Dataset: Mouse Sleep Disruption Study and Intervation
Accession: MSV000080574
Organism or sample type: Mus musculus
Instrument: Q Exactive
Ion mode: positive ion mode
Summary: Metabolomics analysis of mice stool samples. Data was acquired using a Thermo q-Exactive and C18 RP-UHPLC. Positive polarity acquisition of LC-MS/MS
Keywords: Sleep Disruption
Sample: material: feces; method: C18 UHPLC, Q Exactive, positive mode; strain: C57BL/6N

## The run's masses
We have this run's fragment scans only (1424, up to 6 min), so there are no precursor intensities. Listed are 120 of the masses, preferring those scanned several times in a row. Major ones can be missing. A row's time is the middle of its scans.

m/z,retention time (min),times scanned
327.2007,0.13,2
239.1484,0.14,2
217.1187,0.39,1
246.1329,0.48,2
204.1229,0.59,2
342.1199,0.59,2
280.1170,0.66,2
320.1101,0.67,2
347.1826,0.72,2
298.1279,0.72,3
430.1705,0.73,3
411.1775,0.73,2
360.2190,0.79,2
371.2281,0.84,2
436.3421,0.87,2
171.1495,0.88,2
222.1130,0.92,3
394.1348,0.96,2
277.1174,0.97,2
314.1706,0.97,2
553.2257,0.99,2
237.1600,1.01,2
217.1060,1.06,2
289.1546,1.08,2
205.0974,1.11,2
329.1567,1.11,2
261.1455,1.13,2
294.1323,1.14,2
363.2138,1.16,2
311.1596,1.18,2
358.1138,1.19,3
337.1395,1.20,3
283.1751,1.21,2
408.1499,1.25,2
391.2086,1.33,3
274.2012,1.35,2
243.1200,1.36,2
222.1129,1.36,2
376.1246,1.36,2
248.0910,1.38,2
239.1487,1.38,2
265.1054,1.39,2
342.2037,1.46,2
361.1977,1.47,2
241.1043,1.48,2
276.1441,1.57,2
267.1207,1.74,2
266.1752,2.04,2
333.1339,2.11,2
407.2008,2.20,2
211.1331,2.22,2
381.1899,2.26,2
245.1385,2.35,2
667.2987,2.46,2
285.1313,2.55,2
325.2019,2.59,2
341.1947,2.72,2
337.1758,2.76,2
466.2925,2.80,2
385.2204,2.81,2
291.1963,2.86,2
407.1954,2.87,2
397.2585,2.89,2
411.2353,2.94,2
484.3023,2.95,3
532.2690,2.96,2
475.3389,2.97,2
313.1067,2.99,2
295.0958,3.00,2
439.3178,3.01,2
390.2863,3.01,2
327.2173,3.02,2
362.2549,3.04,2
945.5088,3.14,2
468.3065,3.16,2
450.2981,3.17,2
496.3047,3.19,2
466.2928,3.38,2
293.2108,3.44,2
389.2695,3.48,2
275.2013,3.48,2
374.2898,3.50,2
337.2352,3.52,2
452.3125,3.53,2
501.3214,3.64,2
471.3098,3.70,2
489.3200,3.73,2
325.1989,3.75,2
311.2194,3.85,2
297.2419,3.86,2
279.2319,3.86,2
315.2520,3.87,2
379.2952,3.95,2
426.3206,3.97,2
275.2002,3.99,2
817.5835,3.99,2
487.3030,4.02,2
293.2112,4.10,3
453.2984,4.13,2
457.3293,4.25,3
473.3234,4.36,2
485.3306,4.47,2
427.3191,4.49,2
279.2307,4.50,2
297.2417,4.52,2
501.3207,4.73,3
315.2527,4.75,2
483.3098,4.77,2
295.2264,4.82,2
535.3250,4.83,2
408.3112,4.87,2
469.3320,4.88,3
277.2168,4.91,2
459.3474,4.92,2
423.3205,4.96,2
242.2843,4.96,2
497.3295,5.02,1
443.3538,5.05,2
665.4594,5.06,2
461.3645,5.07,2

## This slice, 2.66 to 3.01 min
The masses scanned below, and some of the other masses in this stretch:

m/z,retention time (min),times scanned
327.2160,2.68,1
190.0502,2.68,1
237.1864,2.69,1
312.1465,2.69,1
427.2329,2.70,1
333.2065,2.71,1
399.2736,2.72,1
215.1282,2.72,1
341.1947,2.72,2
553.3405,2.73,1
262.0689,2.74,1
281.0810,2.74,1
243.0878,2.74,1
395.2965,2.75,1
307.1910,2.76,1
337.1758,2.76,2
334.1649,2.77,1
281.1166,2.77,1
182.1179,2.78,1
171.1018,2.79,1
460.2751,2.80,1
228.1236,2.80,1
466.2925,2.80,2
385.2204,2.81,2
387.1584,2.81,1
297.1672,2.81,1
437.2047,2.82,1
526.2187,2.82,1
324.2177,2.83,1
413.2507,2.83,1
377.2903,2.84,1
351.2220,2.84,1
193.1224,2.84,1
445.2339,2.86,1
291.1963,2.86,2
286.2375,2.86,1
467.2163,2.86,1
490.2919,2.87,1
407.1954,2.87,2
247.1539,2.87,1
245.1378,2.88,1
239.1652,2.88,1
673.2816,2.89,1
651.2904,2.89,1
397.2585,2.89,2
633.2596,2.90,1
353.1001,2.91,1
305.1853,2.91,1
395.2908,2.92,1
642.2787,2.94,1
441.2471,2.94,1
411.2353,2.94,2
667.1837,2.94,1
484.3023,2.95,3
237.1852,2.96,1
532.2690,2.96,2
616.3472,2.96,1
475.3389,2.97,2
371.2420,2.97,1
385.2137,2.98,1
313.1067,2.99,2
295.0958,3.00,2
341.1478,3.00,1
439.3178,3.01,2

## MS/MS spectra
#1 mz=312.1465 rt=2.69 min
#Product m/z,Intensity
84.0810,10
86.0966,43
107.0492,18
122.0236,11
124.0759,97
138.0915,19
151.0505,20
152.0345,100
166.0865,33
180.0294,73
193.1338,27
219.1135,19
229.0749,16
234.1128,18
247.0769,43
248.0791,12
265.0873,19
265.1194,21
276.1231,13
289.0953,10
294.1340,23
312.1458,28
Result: Ion C15H22NO6+, likely [M+H]+ of C15H21NO6; structure open.
Possible structures for C15H21NO6 [M+H]+ (probability): Domoic acid, CC(=CC=CC(C)C(=O)O)C1CNC(C(=O)O)C1CC(=O)O, p=10%; Streptoglutarimide E, CC(CO)CC1(C)OC(CC2(O)CC(=O)N=C(O)C2)=CC1=O, p=6%; something else, p=84%
Peak formulas, by exact mass: 84.0810: C5H10N+; 86.0966: C5H12N+; 107.0492: C7H7O+; 122.0236: C6H4NO2+; 124.0759: C7H10NO+; 138.0915: C8H12NO+; 152.0345: C7H6NO3+; 166.0865: C9H12NO2+; 180.0294: C8H6NO4+; 229.0749: C13H11NO3+•; 234.1128: C13H16NO3+ loss of C2H6O3; 276.1231: C15H18NO4+ loss of 2 H2O; 294.1340: C15H20NO5+ loss of H2O; 312.1458: C15H22NO6+ precursor

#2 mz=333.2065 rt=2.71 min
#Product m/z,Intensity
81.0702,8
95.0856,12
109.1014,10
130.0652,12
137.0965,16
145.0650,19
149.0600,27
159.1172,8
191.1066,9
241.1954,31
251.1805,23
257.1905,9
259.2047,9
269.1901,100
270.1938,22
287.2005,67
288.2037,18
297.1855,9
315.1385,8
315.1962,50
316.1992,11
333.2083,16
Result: Composition C20H29O4+; not identified further.
Peak formulas, by exact mass: 81.0702: C6H9+; 95.0856: C7H11+; 109.1014: C8H13+; 137.0965: C9H13O+; 145.0650: C10H9O+; 149.0600: C9H9O2+; 159.1172: C12H15+; 191.1066: C12H15O2+; 241.1954: C18H25+ loss of C2H4O4; 251.1805: C19H23+; 257.1905: C18H25O+ loss of C2H4O3; 259.2047: C18H27O+ loss of C2H2O3; 269.1901: C19H25O+ loss of CH2O2 + H2O; 287.2005: C19H27O2+ loss of CH2O2; 297.1855: C20H25O2+ loss of 2 H2O; 315.1962: C20H27O3+ loss of H2O; 333.2083: C20H29O4+ precursor

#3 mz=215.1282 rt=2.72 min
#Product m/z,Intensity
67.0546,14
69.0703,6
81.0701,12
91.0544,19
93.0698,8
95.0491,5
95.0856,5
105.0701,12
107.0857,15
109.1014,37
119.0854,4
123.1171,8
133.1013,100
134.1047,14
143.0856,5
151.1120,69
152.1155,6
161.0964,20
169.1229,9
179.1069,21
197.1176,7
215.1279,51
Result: Composition C11H19O4+; not identified further.
Peak formulas, by exact mass: 67.0546: C5H7+; 69.0703: C5H9+; 81.0701: C6H9+; 91.0544: C7H7+; 93.0698: C7H9+; 95.0491: C6H7O+; 95.0856: C7H11+; 105.0701: C8H9+; 107.0857: C8H11+; 109.1014: C8H13+; 119.0854: C9H11+; 123.1171: C9H15+ loss of C2H4O4; 143.0856: C11H11+; 151.1120: C10H15O+ loss of CH2O2 + H2O; 161.0964: C11H13O+ loss of 3 H2O; 169.1229: C10H17O2+ loss of CH2O2; 179.1069: C11H15O2+ loss of 2 H2O; 197.1176: C11H17O3+ loss of H2O; 215.1279: C11H19O4+ precursor

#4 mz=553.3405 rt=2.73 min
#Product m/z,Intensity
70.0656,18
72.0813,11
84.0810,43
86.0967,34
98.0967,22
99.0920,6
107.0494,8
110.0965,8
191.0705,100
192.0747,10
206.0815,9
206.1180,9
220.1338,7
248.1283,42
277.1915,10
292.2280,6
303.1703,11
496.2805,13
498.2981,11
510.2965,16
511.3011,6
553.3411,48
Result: Ion C31H45N4O5+, likely [M+H]+ of C31H44N4O5; structure open.
Peak formulas, by exact mass: 70.0656: C4H8N+; 72.0813: C4H10N+; 84.0810: C5H10N+; 86.0967: C5H12N+; 98.0967: C6H12N+; 99.0920: C5H11N2+; 107.0494: C7H7O+; 110.0965: C7H12N+; 191.0705: C11H11O3+; 206.0815: C11H12NO3+; 206.1180: C12H16NO2+; 220.1338: C13H18NO2+; 248.1283: C14H18NO3+; 277.1915: C16H25N2O2+; 292.2280: C18H30NO2+; 303.1703: C17H23N2O3+; 496.2805: C28H38N3O5+ loss of C3H7N; 498.2981: C28H40N3O5+ loss of C3H5N; 510.2965: C29H40N3O5+ loss of C2H5N; 553.3411: C31H45N4O5+ precursor

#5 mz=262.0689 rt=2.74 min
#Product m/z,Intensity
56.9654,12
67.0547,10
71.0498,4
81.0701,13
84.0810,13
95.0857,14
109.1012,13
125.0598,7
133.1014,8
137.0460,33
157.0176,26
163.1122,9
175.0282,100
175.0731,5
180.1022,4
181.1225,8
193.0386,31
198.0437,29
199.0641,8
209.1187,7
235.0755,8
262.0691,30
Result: Composition C11H13NNaO5+; not identified further. Another ion of the same compound would help confirm this.

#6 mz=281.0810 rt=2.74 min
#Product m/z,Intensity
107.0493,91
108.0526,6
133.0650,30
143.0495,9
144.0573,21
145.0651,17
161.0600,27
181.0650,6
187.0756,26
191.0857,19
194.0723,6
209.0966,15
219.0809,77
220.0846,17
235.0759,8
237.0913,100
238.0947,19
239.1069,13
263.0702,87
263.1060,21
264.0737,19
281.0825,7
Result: Composition C17H13O4+; not identified further.
Peak formulas, by exact mass: 107.0493: C7H7O+; 133.0650: C9H9O+; 143.0495: C10H7O+; 144.0573: C10H8O+•; 145.0651: C10H9O+; 161.0600: C10H9O2+; 181.0650: C13H9O+; 191.0857: C15H11+ loss of C2H2O4; 209.0966: C15H13O+ loss of C2O3; 219.0809: C16H11O+ loss of CH2O3; 235.0759: C16H11O2+ loss of CH2O2; 237.0913: C16H13O2+ loss of CO2; 263.0702: C17H11O3+ loss of H2O; 281.0825: C17H13O4+ precursor

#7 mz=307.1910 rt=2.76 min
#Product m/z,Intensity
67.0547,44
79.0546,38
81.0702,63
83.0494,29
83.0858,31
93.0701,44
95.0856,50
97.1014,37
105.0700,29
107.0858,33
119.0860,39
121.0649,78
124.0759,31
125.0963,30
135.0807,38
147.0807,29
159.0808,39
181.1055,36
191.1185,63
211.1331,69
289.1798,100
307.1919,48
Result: Composition C18H27O4+; not identified further.
Peak formulas, by exact mass: 67.0547: C5H7+; 79.0546: C6H7+; 81.0702: C6H9+; 83.0494: C5H7O+; 83.0858: C6H11+; 93.0701: C7H9+; 95.0856: C7H11+; 97.1014: C7H13+; 105.0700: C8H9+; 107.0858: C8H11+; 119.0860: C9H11+; 121.0649: C8H9O+; 125.0963: C8H13O+; 135.0807: C9H11O+; 147.0807: C10H11O+; 159.0808: C11H11O+; 211.1331: C12H19O3+ loss of C6H8O; 289.1798: C18H25O3+ loss of H2O; 307.1919: C18H27O4+ precursor

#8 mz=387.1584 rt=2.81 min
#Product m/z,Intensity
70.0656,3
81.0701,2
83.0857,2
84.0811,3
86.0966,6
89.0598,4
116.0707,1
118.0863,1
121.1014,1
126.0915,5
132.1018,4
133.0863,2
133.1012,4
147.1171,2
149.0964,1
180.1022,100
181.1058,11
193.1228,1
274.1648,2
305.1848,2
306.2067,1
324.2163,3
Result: Small ions: 86.0966 C5H12N+. Ranked ion formulas (unconfirmed): C17H27N2O6S+, score 0.18. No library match.

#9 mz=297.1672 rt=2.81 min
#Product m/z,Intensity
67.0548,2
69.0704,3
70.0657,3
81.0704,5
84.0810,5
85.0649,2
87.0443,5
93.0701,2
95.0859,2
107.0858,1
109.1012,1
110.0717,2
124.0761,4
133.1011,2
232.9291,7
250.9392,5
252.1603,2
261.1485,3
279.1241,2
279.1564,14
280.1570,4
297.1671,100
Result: Mass differences fit H2O to 279.1564. Small ions: 124.0761 C7H10NO+, 109.1012 C8H13+, 107.0858 C8H11+, 95.0859 C7H11+, 93.0701 C7H9+, 87.0443 C4H7O2+, 84.0810 C5H10N+, 81.0704 C6H9+, 70.0657 C4H8N+, 69.0704 C5H9+, 67.0548 C5H7+. Possible markers: 84.0810 (lysine or pipecolate immonium), 70.0657 (proline immonium). Formula: undetermined. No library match.

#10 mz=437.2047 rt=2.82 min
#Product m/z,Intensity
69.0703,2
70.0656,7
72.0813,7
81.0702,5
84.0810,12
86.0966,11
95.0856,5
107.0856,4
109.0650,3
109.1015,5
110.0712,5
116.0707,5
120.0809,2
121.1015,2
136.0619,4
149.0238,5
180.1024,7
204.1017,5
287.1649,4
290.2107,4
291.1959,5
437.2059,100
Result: Ion C23H30N2NaO5+, likely [M+Na]+ of C23H30N2O5; structure open. Another ion of the same compound would help confirm this.
Peak formulas, by exact mass: 69.0703: C5H9+; 70.0656: C4H8N+; 72.0813: C4H10N+; 81.0702: C6H9+; 84.0810: C5H10N+; 86.0966: C5H12N+; 95.0856: C7H11+; 107.0856: C8H11+; 109.0650: C7H9O+; 109.1015: C8H13+; 116.0707: C5H10NO2+; 120.0809: C8H10N+; 149.0238: C8H5O3+; 180.1024: C10H14NO2+; 204.1017: C12H14NO2+; 287.1649: C18H23O3+; 290.2107: C18H28NO2+; 291.1959: C18H27O3+; 437.2059: C23H30N2NaO5+ precursor

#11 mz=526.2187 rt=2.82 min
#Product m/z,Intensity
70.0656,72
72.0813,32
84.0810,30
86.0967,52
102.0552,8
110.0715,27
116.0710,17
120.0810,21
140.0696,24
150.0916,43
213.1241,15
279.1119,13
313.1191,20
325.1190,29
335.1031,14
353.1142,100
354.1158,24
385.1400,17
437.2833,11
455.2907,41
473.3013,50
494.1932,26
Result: Ion formula probably C27H32N3O8+.
Peak formulas, by exact mass: 70.0656: C4H8N+; 72.0813: C4H10N+; 84.0810: C5H10N+; 86.0967: C5H12N+; 102.0552: C4H8NO2+; 110.0715: C5H8N3+; 116.0710: C5H10NO2+; 120.0810: C8H10N+; 150.0916: C9H12NO+; 213.1241: C10H17N2O3+; 279.1119: C17H15N2O2+; 313.1191: C17H17N2O4+; 325.1190: C18H17N2O4+; 335.1031: C19H15N2O4+; 353.1142: C19H17N2O5+; 385.1400: C20H21N2O6+; 494.1932: C26H28N3O7+ loss of CH4O

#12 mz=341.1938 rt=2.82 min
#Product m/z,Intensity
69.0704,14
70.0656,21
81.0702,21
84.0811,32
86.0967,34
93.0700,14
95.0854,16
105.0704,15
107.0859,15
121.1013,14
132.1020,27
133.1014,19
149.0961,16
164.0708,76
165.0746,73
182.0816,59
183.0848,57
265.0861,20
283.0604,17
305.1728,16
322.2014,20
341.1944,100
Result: Mass differences fit 2 H2O to 305.1728. Small ions: 107.0859 C8H11+, 105.0704 C8H9+, 95.0854 C7H11+, 93.0700 C7H9+, 86.0967 C5H12N+, 84.0811 C5H10N+, 81.0702 C6H9+, 70.0656 C4H8N+, 69.0704 C5H9+. Possible markers: 86.0967 (leucine or isoleucine immonium), 84.0811 (lysine or pipecolate immonium), 70.0656 (proline immonium). Formula: undetermined. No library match.

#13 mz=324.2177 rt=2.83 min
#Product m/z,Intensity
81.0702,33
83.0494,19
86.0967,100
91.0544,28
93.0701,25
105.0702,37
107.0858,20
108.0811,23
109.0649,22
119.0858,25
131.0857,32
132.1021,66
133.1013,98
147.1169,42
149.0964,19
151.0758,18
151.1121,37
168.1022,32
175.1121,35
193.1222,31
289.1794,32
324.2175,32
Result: Composition C18H30NO4+; not identified further.
Peak formulas, by exact mass: 81.0702: C6H9+; 83.0494: C5H7O+; 86.0967: C5H12N+; 91.0544: C7H7+; 93.0701: C7H9+; 105.0702: C8H9+; 107.0858: C8H11+; 108.0811: C7H10N+; 109.0649: C7H9O+; 119.0858: C9H11+; 131.0857: C10H11+; 132.1021: C6H14NO2+; 147.1169: C11H15+; 149.0964: C10H13O+; 151.0758: C9H11O2+; 151.1121: C10H15O+; 168.1022: C9H14NO2+; 175.1121: C12H15O+; 193.1222: C12H17O2+; 289.1794: C18H25O3+ loss of H2O + NH3; 324.2175: C18H30NO4+ precursor

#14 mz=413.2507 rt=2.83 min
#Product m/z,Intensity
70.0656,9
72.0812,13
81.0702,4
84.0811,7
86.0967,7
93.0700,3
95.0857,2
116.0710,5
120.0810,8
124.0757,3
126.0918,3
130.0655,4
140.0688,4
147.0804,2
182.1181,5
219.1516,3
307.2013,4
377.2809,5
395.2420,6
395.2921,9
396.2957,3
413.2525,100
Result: Mass differences fit H2O to 395.2420. Small ions: 130.0655 C9H8N+, 126.0918 C7H12NO+, 120.0810 C8H10N+, 116.0710 C5H10NO2+, 95.0857 C7H11+, 93.0700 C7H9+, 86.0967 C5H12N+, 84.0811 C5H10N+, 81.0702 C6H9+, 72.0812 C4H10N+, 70.0656 C4H8N+. Possible markers: 130.0655 (indole methylene), 120.0810 (phenylalanine immonium), 86.0967 (leucine or isoleucine immonium). Formula: undetermined. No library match.

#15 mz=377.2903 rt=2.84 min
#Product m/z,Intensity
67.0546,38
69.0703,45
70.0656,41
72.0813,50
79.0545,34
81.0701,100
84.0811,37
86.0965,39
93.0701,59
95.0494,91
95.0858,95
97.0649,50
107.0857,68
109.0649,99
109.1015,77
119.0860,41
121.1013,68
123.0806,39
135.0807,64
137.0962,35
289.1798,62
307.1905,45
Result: Small ions: 119.0860 C9H11+, 109.1015 C8H13+, 107.0857 C8H11+, 95.0858 C7H11+, 93.0701 C7H9+, 86.0965 C5H12N+, 84.0811 C5H10N+, 81.0701 C6H9+, 79.0545 C6H7+, 72.0813 C4H10N+, 70.0656 C4H8N+, 69.0703 C5H9+, 67.0546 C5H7+. Possible markers: 86.0965 (leucine or isoleucine immonium), 84.0811 (lysine or pipecolate immonium), 70.0656 (proline immonium). Formula: undetermined. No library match.

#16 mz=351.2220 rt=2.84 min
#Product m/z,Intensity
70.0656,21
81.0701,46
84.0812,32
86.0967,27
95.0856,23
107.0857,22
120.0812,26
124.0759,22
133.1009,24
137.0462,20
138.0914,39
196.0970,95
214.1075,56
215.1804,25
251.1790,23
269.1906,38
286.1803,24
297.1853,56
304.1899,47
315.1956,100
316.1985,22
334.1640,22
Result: Small ions: 120.0812 C8H10N+, 107.0857 C8H11+, 95.0856 C7H11+, 86.0967 C5H12N+, 84.0812 C5H10N+, 81.0701 C6H9+, 70.0656 C4H8N+. Possible markers: 120.0812 (phenylalanine immonium), 86.0967 (leucine or isoleucine immonium), 84.0812 (lysine or pipecolate immonium). Formula: undetermined. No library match.

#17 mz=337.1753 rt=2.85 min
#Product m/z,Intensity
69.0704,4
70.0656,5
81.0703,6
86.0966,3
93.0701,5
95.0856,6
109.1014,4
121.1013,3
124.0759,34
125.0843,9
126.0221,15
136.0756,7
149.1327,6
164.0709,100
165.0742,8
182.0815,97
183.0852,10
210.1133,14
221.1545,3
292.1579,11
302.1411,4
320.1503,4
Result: Ion C17H25N2O5+, likely [M+H]+ of C17H24N2O5; structure open. A better scan would help confirm this.
Peak formulas, by exact mass: 69.0704: C5H9+; 70.0656: C4H8N+; 81.0703: C6H9+; 93.0701: C7H9+; 95.0856: C7H11+; 124.0759: C7H10NO+; 136.0756: C8H10NO+; 149.1327: C11H17+; 164.0709: C9H10NO2+; 182.0815: C9H12NO3+; 210.1133: C11H16NO3+

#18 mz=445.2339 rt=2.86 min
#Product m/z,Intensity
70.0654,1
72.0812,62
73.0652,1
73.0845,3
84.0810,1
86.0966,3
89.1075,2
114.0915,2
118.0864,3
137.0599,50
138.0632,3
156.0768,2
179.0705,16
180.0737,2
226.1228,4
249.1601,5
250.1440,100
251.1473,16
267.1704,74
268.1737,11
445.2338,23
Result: Tentatively JBIR-94, COc1cc(CCC(=O)NCCCCNC(=O)CCc2ccc(O)c(OC)c2)ccc1O (C24H32N2O6, [M+H]+). Class: Phenols.
Possible structures for C24H32N2O6 [M+H]+ (probability): JBIR-94, COc1cc(CCC(=O)NCCCCNC(=O)CCc2ccc(O)c(OC)c2)ccc1O, p=70%; something else, p=30%
Peak formulas, by exact mass: 72.0812: C4H10N+; 137.0599: C8H9O2+; 179.0705: C10H11O3+; 249.1601: C14H21N2O2+; 250.1440: C14H20NO3+; 267.1704: C14H23N2O3+; 445.2338: C24H33N2O6+ precursor

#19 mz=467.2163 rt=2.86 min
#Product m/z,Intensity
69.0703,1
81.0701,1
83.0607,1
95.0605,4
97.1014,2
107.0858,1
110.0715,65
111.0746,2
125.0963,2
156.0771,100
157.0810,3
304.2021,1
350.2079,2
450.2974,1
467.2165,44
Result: Comes out with scan 18, and together they fit one molecule, C24H32N2O6, as [M+H]+ there and [M+Na]+ here. So this ion is probably C24H32N2NaO6+.

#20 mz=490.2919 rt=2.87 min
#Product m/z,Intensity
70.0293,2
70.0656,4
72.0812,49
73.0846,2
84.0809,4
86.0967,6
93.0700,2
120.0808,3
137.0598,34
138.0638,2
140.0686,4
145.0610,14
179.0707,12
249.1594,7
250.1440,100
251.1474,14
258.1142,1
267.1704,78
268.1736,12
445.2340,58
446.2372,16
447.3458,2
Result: Ion formula probably C26H40N3O6+.
Peak formulas, by exact mass: 70.0656: C4H8N+; 72.0812: C4H10N+; 86.0967: C5H12N+; 137.0598: C8H9O2+; 145.0610: C5H9N2O3+; 179.0707: C10H11O3+; 249.1594: C14H21N2O2+; 250.1440: C14H20NO3+; 267.1704: C14H23N2O3+; 445.2340: C24H33N2O6+ loss of C2H7N

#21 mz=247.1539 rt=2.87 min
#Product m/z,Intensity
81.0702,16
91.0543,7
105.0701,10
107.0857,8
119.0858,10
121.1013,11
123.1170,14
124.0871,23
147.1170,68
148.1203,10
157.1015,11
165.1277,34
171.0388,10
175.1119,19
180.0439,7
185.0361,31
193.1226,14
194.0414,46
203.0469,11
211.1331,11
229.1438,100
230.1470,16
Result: Ion C12H23O5+, likely [M+H]+ of C12H22O5; structure open.
Peak formulas, by exact mass: 81.0702: C6H9+; 91.0543: C7H7+; 105.0701: C8H9+; 107.0857: C8H11+; 119.0858: C9H11+; 123.1170: C9H15+; 147.1170: C11H15+; 157.1015: C12H13+; 165.1277: C11H17O+; 175.1119: C12H15O+; 193.1226: C12H17O2+ loss of 3 H2O; 211.1331: C12H19O3+ loss of 2 H2O; 229.1438: C12H21O4+ loss of H2O

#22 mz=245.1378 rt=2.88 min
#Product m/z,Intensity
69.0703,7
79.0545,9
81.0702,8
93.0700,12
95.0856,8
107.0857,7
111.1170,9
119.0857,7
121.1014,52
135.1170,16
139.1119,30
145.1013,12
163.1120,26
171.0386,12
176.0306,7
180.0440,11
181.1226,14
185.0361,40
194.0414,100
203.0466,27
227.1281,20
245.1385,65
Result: Ion formula probably C12H21O5+. Another ion of the same compound would help confirm this.

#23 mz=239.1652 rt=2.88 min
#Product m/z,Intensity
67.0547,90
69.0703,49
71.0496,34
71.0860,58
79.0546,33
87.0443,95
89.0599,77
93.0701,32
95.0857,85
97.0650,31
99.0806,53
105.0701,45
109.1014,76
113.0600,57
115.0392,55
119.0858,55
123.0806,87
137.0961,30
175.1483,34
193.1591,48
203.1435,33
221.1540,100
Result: Mass differences fit H2O to 221.1540, 2 H2O to 203.1435, CH2O2 to 193.1591, CH2O2 + H2O to 175.1483. Small ions: 119.0858 C9H11+, 115.0392 C5H7O3+, 109.1014 C8H13+, 105.0701 C8H9+, 95.0857 C7H11+, 93.0701 C7H9+, 89.0599 C4H9O2+, 87.0443 C4H7O2+, 79.0546 C6H7+, 71.0860 C5H11+, 71.0496 C4H7O+, 69.0703 C5H9+, 67.0547 C5H7+. Possible markers: 89.0599 (polyethylene glycol unit). Formula: undetermined. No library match.

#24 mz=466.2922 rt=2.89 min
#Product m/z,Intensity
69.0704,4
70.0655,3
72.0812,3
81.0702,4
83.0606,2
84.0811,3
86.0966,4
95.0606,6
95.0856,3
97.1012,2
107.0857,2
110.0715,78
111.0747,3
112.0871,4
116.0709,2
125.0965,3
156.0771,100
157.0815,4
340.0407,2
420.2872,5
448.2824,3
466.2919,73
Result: Ion formula probably C24H40N3O6+. Class: Carboxylic acids and derivatives.
Peak formulas, by exact mass: 81.0702: C6H9+; 86.0966: C5H12N+; 95.0606: C5H7N2+; 110.0715: C5H8N3+; 156.0771: C6H10N3O2+; 420.2872: C23H38N3O4+ loss of CH2O2; 466.2919: C24H40N3O6+ precursor

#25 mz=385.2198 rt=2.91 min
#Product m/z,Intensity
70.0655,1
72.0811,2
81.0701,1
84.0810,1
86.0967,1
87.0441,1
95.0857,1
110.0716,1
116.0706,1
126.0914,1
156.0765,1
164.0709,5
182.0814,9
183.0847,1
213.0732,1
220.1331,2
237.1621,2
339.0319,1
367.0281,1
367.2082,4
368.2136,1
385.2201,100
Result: Mass differences fit H2O to 367.2082. Ranked ion formulas (unconfirmed): C16H29N6O5+, score 0.54. The first would be C16H28N6O5 as [M+H]+. Assuming C16H29N6O5+: assigned ions: 367.2082 C16H27N6O4+, 220.1331 C13H18NO2+, 213.0732 C6H9N6O3+, 182.0814 C9H12NO3+, 164.0709 C9H10NO2+, 156.0765 C6H10N3O2+, 126.0914 C7H12NO+, 116.0706 C5H10NO2+, 110.0716 C5H8N3+, 95.0857 C7H11+, 87.0441 C4H7O2+, 86.0967 C5H12N+, 84.0810 C5H10N+, 81.0701 C6H9+, 72.0811 C4H10N+, 70.0655 C4H8N+. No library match.

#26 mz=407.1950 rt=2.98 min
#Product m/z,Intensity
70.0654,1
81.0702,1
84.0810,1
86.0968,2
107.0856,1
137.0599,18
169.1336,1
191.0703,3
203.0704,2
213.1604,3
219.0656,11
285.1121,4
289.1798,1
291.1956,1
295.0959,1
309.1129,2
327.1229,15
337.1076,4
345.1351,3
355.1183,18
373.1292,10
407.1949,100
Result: Ion C22H28N2NaO4+, likely [M+Na]+ of C22H28N2O4; structure open. Another ion of the same compound would help confirm this.
Peak formulas, by exact mass: 70.0654: C4H8N+; 81.0702: C6H9+; 84.0810: C5H10N+; 86.0968: C5H12N+; 107.0856: C8H11+; 137.0599: C8H9O2+; 169.1336: C9H17N2O+; 191.0703: C11H11O3+; 203.0704: C12H11O3+; 219.0656: C12H11O4+; 285.1121: C17H17O4+; 289.1798: C18H25O3+; 291.1956: C18H27O3+; 309.1129: C19H17O4+; 407.1949: C22H28N2NaO4+ precursor

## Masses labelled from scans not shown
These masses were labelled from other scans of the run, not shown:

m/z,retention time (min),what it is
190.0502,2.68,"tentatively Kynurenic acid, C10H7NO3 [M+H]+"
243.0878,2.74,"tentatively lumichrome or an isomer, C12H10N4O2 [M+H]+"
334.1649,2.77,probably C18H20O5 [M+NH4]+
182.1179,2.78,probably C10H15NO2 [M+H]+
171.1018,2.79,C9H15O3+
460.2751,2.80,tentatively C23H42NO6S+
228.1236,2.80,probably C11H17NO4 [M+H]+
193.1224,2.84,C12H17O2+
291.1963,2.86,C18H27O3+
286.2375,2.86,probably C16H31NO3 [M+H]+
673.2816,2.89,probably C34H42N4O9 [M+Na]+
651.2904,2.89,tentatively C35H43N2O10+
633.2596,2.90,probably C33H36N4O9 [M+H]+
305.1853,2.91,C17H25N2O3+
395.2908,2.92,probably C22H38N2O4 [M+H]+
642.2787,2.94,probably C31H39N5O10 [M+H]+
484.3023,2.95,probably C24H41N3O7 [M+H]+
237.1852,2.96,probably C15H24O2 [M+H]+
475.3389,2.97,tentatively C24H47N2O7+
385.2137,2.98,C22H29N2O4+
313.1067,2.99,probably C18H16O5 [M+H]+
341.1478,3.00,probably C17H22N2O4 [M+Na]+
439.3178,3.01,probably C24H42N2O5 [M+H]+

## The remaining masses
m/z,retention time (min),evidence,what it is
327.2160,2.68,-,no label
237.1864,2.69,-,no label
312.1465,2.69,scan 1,probably C15H21NO6 [M+H]+
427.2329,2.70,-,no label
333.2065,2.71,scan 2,C20H29O4+
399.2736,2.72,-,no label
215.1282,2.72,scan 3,C11H19O4+
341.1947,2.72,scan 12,no label
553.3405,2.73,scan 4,probably C31H44N4O5 [M+H]+
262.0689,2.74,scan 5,probably C11H13NNaO5+
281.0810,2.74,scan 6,C17H13O4+
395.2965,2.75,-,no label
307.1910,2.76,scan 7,C18H27O4+
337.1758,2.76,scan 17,probably C17H24N2O5 [M+H]+
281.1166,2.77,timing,probably [M+H-2H2O]+ of the molecule that gives 334.1649 (C18H20O5)
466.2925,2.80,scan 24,tentatively C24H40N3O6+
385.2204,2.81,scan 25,no label
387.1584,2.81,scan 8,no label
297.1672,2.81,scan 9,no label
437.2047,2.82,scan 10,probably C23H30N2O5 [M+Na]+
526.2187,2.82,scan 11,tentatively C27H32N3O8+
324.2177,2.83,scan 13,C18H30NO4+
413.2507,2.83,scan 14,no label
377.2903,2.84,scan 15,no label
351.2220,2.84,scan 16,no label
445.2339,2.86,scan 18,"tentatively JBIR-94, C24H32N2O6 [M+H]+"
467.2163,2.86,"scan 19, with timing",probably [M+Na]+ of the molecule that gives 445.2339 (tentatively JBIR-94)
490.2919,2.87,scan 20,tentatively C26H40N3O6+
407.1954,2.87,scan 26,probably C22H28N2O4 [M+Na]+
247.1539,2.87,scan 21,probably C12H22O5 [M+H]+
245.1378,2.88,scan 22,tentatively C12H21O5+
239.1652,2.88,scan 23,no label
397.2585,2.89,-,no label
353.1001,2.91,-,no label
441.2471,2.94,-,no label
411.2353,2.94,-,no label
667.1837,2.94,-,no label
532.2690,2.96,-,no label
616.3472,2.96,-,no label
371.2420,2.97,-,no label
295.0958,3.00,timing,probably [M+H-H2O]+ of the molecule that gives 313.1067 (C18H16O5)

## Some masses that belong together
- At 2.77 min, 2 masses probably come from one molecule, C18H20O5: 334.1649 [M+NH4]+ and 281.1166 [M+H-2H2O]+.
- At 2.86 min, 2 masses probably come from one molecule, tentatively JBIR-94 (C24H32N2O6): 445.2339 [M+H]+ and 467.2163 [M+Na]+.
- At 2.99 min, 2 masses probably come from one molecule, C18H16O5: 313.1067 [M+H]+ and 295.0958 [M+H-H2O]+.